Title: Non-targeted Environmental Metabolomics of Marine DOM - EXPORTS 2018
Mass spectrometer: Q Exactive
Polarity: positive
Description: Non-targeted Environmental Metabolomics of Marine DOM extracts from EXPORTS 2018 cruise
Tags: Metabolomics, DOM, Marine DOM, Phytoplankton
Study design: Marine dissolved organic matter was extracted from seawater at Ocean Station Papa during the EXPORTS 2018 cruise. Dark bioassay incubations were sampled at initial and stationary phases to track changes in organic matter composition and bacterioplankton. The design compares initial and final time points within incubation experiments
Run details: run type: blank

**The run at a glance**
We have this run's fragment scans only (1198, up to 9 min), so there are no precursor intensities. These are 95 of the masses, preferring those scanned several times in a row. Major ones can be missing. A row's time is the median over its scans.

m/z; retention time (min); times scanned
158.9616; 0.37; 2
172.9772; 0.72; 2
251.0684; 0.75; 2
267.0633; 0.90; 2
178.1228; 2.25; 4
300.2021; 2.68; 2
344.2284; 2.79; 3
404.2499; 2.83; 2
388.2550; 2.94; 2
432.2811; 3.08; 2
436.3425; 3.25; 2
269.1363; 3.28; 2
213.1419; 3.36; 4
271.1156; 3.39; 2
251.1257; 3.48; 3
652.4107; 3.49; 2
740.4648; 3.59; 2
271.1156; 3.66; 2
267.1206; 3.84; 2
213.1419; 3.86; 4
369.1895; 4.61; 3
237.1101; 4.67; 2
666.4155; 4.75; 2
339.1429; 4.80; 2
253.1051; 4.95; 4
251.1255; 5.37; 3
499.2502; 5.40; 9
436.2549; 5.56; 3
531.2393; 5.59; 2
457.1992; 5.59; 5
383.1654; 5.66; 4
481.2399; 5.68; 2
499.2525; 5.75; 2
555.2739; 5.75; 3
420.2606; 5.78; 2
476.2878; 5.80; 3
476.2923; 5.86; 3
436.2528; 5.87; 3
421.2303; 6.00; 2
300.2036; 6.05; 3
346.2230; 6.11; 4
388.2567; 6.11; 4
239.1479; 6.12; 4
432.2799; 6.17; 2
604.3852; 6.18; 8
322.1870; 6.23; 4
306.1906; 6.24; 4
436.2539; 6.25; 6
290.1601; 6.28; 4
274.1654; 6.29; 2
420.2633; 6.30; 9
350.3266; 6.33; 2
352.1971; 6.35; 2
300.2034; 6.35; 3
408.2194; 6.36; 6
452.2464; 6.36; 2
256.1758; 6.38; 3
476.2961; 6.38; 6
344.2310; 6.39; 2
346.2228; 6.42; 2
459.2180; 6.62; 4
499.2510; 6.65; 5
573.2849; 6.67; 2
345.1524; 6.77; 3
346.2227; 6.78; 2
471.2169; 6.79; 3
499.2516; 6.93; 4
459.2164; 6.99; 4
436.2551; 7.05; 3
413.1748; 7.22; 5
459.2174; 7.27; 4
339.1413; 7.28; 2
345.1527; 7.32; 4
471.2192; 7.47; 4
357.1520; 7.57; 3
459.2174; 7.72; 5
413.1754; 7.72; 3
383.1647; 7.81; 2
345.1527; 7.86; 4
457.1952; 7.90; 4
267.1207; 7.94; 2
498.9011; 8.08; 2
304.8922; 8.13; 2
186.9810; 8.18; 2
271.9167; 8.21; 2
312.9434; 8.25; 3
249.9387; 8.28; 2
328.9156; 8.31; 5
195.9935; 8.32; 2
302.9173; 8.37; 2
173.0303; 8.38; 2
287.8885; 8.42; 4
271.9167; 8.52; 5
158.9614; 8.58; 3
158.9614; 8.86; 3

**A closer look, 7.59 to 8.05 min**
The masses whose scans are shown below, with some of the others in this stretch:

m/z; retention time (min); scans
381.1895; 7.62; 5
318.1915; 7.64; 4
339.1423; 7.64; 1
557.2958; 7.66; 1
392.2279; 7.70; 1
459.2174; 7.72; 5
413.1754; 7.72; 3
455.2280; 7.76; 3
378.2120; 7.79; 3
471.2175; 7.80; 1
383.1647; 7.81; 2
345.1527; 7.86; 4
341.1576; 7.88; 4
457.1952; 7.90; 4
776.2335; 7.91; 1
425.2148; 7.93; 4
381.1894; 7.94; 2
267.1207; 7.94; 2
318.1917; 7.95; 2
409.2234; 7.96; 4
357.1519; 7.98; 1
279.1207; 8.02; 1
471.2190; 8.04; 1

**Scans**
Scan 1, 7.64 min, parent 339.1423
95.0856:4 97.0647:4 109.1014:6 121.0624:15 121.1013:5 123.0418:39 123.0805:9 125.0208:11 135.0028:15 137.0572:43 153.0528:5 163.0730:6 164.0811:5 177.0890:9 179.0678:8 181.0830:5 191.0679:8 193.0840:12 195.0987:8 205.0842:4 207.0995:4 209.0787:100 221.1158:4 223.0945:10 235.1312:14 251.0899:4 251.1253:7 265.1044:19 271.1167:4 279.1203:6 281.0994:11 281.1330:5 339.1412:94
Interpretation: Assigned product ions: 265.1044 C12H18NaO5+, 209.0787 C9H14NaO4+, 121.0624 C6H10NaO+. Likely formula C15H24O7 ([M+Na]+, ion C15H24NaO7+).

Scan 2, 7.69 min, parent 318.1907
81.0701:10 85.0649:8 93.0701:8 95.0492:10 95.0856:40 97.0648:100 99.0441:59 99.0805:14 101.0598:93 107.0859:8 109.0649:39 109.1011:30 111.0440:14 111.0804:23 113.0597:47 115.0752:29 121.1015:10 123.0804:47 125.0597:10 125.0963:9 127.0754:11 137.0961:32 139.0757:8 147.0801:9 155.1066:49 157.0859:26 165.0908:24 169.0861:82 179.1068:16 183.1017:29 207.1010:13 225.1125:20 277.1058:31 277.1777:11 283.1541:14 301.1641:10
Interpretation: Fragments: 101.0598 C5H9O2+, 97.0648 C6H9O+. Likely formula C15H24O6 ([M+NH4]+, ion C15H28NO6+).

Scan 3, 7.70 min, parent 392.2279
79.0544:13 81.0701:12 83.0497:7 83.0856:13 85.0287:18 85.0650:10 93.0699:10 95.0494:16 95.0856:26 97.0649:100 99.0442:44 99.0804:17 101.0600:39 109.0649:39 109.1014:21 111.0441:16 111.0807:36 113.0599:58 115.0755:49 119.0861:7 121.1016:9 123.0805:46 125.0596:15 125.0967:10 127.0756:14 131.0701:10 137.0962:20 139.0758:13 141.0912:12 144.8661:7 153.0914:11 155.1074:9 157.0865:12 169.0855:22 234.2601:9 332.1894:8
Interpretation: Fragment formulas: 115.0755 C6H11O2+, 113.0599 C6H9O2+, 109.0649 C7H9O+, 101.0600 C5H9O2+, 99.0442 C5H7O2+, 97.0649 C6H9O+. Ion formula probably C18H34NO8+.

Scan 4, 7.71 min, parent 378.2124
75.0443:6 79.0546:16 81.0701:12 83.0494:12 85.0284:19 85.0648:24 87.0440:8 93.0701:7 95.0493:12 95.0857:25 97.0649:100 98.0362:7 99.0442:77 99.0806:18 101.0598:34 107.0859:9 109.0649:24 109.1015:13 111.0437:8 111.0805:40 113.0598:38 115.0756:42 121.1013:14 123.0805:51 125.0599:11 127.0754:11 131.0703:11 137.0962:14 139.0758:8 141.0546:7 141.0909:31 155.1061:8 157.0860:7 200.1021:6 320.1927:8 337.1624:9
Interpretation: Assigned product ions: 115.0756 C6H11O2+, 99.0442 C5H7O2+, 97.0649 C6H9O+. Likely formula C17H28O8 ([M+NH4]+, ion C17H32NO8+).

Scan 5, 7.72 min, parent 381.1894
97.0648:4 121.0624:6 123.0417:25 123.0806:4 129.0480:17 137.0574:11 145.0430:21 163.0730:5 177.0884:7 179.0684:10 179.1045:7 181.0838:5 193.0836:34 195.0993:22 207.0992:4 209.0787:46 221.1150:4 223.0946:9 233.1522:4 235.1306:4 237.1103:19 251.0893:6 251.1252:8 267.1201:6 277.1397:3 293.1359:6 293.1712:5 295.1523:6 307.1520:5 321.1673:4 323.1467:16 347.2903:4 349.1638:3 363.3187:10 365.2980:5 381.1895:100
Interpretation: Fragments: 209.0787 C9H14NaO4+, 195.0993 C9H16NaO3+, 193.0836 C9H14NaO3+. Likely formula C18H30O7 ([M+Na]+, ion C18H30NaO7+).

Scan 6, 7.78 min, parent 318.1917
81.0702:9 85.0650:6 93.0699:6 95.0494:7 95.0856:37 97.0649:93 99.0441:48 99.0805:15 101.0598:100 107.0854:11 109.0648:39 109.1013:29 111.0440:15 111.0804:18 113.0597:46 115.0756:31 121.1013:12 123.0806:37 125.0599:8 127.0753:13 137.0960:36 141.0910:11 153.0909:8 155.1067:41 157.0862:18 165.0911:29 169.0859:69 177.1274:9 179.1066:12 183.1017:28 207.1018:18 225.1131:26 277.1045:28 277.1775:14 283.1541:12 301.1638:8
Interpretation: Assigned product ions: 169.0859 C9H13O3+, 101.0598 C5H9O2+, 97.0649 C6H9O+. Likely formula C15H24O6 ([M+NH4]+, ion C15H28NO6+).

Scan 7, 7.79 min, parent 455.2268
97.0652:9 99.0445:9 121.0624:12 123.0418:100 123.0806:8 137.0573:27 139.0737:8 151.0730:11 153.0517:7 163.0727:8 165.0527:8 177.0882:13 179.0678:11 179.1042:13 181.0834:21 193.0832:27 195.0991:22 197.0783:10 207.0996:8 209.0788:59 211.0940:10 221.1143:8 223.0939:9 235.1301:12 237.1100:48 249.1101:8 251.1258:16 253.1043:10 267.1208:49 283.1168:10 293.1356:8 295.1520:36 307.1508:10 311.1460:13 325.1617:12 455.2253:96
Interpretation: Fragment formulas: 295.1520 C14H24NaO5+, 267.1208 C12H20NaO5+, 237.1100 C11H18NaO4+, 209.0788 C9H14NaO4+. Likely formula C21H36O9 ([M+Na]+, ion C21H36NaO9+).

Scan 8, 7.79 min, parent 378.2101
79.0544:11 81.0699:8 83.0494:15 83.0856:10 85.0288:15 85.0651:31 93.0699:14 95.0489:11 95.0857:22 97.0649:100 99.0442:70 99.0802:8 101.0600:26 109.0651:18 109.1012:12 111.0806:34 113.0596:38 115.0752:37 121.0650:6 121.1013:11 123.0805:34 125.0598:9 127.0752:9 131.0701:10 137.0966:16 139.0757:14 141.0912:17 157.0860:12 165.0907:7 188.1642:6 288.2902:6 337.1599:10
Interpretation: Assigned product ions: 115.0752 C6H11O2+, 113.0596 C6H9O2+, 99.0442 C5H7O2+, 97.0649 C6H9O+. Ion formula probably C21H32NO3S+.

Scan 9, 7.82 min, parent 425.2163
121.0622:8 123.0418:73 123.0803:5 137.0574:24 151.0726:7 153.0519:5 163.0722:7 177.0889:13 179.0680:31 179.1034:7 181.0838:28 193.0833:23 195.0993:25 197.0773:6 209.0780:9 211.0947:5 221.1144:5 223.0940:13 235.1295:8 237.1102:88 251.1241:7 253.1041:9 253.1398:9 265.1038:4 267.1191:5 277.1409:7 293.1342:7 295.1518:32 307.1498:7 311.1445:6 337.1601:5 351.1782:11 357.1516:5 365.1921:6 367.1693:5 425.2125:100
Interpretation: Assigned ions: 295.1518 C14H24NaO5+, 237.1102 C11H18NaO4+, 195.0993 C9H16NaO3+, 193.0833 C9H14NaO3+, 181.0838 C8H14NaO3+, 179.0680 C8H12NaO3+. Likely formula C20H34O8 ([M+Na]+, ion C20H34NaO8+).

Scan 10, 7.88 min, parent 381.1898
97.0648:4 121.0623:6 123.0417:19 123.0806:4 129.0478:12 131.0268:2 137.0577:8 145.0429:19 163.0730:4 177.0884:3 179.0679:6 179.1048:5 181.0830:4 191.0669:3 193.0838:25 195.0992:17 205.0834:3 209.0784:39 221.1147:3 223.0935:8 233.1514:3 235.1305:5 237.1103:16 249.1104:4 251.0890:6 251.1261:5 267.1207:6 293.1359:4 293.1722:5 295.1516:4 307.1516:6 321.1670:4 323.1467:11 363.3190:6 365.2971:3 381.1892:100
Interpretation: Fragments: 209.0784 C9H14NaO4+, 193.0838 C9H14NaO3+. Likely formula C18H30O7 ([M+Na]+, ion C18H30NaO7+).

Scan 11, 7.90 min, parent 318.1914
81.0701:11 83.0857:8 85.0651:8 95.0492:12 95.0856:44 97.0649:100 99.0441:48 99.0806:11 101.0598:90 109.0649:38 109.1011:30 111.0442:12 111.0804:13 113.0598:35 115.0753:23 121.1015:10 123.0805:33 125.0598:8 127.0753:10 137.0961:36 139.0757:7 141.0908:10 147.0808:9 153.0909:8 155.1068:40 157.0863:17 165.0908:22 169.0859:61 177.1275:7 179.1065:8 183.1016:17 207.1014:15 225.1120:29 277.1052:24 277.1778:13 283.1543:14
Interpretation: Assigned product ions: 101.0598 C5H9O2+, 97.0649 C6H9O+. Likely formula C15H24O6 ([M+NH4]+, ion C15H28NO6+).

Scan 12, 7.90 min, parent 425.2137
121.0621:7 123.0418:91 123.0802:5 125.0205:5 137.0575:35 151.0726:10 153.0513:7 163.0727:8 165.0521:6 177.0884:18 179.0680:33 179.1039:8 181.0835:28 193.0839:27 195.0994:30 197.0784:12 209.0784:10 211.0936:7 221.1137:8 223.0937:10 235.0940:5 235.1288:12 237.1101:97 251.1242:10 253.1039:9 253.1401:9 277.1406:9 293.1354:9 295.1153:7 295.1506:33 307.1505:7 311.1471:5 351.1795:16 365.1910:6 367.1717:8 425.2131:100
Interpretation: Likely formula C20H34O8 ([M+Na]+, ion C20H34NaO8+).

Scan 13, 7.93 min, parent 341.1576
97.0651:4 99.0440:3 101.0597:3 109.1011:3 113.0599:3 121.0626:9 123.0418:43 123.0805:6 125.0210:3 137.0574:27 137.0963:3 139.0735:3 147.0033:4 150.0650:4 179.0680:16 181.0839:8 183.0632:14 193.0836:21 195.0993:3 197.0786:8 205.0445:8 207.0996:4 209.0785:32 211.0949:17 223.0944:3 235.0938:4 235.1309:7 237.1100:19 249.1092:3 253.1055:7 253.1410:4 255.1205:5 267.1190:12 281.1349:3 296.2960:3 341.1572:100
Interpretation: Assigned product ions: 237.1100 C11H18NaO4+, 211.0949 C9H16NaO4+, 209.0785 C9H14NaO4+, 193.0836 C9H14NaO3+, 183.0632 C7H12NaO4+, 179.0680 C8H12NaO3+. Likely formula C15H26O7 ([M+Na]+, ion C15H26NaO7+).

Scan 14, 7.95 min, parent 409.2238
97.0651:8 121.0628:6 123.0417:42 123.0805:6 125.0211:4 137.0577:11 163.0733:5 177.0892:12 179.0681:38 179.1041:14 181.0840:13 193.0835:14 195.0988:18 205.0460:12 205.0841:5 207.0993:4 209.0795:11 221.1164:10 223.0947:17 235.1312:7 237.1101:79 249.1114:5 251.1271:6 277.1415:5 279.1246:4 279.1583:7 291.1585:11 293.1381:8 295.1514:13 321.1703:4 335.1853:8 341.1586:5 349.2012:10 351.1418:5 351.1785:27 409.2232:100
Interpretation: Small ions: 97.0651 C6H9O+.

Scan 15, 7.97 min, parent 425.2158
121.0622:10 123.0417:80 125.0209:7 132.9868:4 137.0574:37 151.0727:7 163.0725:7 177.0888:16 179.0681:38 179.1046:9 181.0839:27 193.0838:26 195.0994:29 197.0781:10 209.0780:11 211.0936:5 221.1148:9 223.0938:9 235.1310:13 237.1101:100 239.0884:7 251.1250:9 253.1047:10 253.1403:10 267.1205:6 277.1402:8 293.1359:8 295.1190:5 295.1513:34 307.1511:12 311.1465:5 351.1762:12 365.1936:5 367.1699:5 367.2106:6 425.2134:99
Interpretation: Fragment formulas: 295.1513 C14H24NaO5+, 237.1101 C11H18NaO4+, 179.0681 C8H12NaO3+. Likely formula C20H34O8 ([M+Na]+, ion C20H34NaO8+).

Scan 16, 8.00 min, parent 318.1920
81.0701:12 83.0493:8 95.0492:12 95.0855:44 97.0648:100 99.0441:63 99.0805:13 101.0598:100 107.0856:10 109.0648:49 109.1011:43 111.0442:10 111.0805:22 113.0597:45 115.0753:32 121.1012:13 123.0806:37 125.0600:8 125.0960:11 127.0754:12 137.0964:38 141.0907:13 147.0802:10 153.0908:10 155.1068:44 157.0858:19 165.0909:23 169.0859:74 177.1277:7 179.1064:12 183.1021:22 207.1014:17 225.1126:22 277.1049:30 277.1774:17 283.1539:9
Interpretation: Assigned product ions: 169.0859 C9H13O3+, 113.0597 C6H9O2+, 109.0648 C7H9O+, 101.0598 C5H9O2+, 99.0441 C5H7O2+, 97.0648 C6H9O+. Likely formula C15H24O6 ([M+NH4]+, ion C15H28NO6+).

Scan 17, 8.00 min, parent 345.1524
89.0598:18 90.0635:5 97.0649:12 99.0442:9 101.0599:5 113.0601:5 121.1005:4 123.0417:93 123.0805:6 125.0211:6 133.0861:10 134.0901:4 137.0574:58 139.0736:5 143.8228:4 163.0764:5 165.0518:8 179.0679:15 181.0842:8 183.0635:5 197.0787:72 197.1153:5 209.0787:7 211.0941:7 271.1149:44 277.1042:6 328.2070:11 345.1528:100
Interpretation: Peaks explained: 271.1149 C11H20NaO6+, 197.0787 C8H14NaO4+, 89.0598 C4H9O2+. Likely formula C14H26O8 ([M+Na]+, ion C14H26NaO8+).

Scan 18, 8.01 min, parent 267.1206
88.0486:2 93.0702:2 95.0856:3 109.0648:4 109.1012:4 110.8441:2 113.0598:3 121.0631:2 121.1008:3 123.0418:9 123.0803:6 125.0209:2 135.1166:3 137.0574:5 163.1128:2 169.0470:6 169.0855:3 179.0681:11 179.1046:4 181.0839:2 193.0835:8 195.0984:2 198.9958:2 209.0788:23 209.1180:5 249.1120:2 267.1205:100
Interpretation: Assigned ions: 209.0788 C9H14NaO4+, 179.0681 C8H12NaO3+. Likely formula C12H20O5 ([M+Na]+, ion C12H20NaO5+).

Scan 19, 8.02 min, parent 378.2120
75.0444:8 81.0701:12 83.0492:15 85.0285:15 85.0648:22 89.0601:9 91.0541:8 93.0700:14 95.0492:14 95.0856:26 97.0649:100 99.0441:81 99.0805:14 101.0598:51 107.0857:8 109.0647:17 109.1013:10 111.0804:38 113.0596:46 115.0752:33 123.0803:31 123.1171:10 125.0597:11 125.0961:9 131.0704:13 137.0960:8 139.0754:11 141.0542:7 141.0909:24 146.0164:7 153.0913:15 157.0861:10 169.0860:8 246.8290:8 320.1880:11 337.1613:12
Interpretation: Assigned ions: 115.0752 C6H11O2+, 113.0596 C6H9O2+, 111.0804 C7H11O+, 101.0598 C5H9O2+, 99.0441 C5H7O2+, 97.0649 C6H9O+. The ion is C17H32NO8+.
Ranked candidates for C17H28O8 [M+NH4]+: 0.25 C(OCC(COCC1CO1)(COCC1CO1)COCC1CO1)C1CO1; 0.75 other

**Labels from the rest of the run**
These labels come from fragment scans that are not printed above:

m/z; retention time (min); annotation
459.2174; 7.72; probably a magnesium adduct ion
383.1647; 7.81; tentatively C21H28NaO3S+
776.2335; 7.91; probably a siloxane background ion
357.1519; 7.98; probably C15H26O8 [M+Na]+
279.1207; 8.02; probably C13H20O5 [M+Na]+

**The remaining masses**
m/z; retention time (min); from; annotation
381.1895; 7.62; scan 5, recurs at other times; probably C18H30O7 [M+Na]+ (perhaps background, or a peak's tail)
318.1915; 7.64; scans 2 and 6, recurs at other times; probably C15H24O6 [M+NH4]+ (perhaps background, or a peak's tail)
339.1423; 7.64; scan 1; probably C15H24O7 [M+Na]+
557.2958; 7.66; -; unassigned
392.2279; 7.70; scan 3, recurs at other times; tentatively C18H34NO8+ (perhaps background, or a peak's tail)
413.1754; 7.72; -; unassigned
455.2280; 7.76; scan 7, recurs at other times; probably C21H36O9 [M+Na]+ (perhaps background, or a peak's tail)
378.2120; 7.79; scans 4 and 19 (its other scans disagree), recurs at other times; probably C17H28O8 [M+NH4]+ (perhaps background, or a peak's tail)
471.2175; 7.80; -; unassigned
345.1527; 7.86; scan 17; probably C14H26O8 [M+Na]+
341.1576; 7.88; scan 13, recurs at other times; probably C15H26O7 [M+Na]+ (perhaps background, or a peak's tail)
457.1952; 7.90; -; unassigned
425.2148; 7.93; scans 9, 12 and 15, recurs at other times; probably C20H34O8 [M+Na]+ (perhaps background, or a peak's tail)
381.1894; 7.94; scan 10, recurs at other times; probably C18H30O7 [M+Na]+ (perhaps background, or a peak's tail)
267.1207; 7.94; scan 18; probably C12H20O5 [M+Na]+
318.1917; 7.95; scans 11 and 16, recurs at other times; probably C15H24O6 [M+NH4]+ (perhaps background, or a peak's tail)
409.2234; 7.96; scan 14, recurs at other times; unassigned (perhaps background, or a peak's tail)
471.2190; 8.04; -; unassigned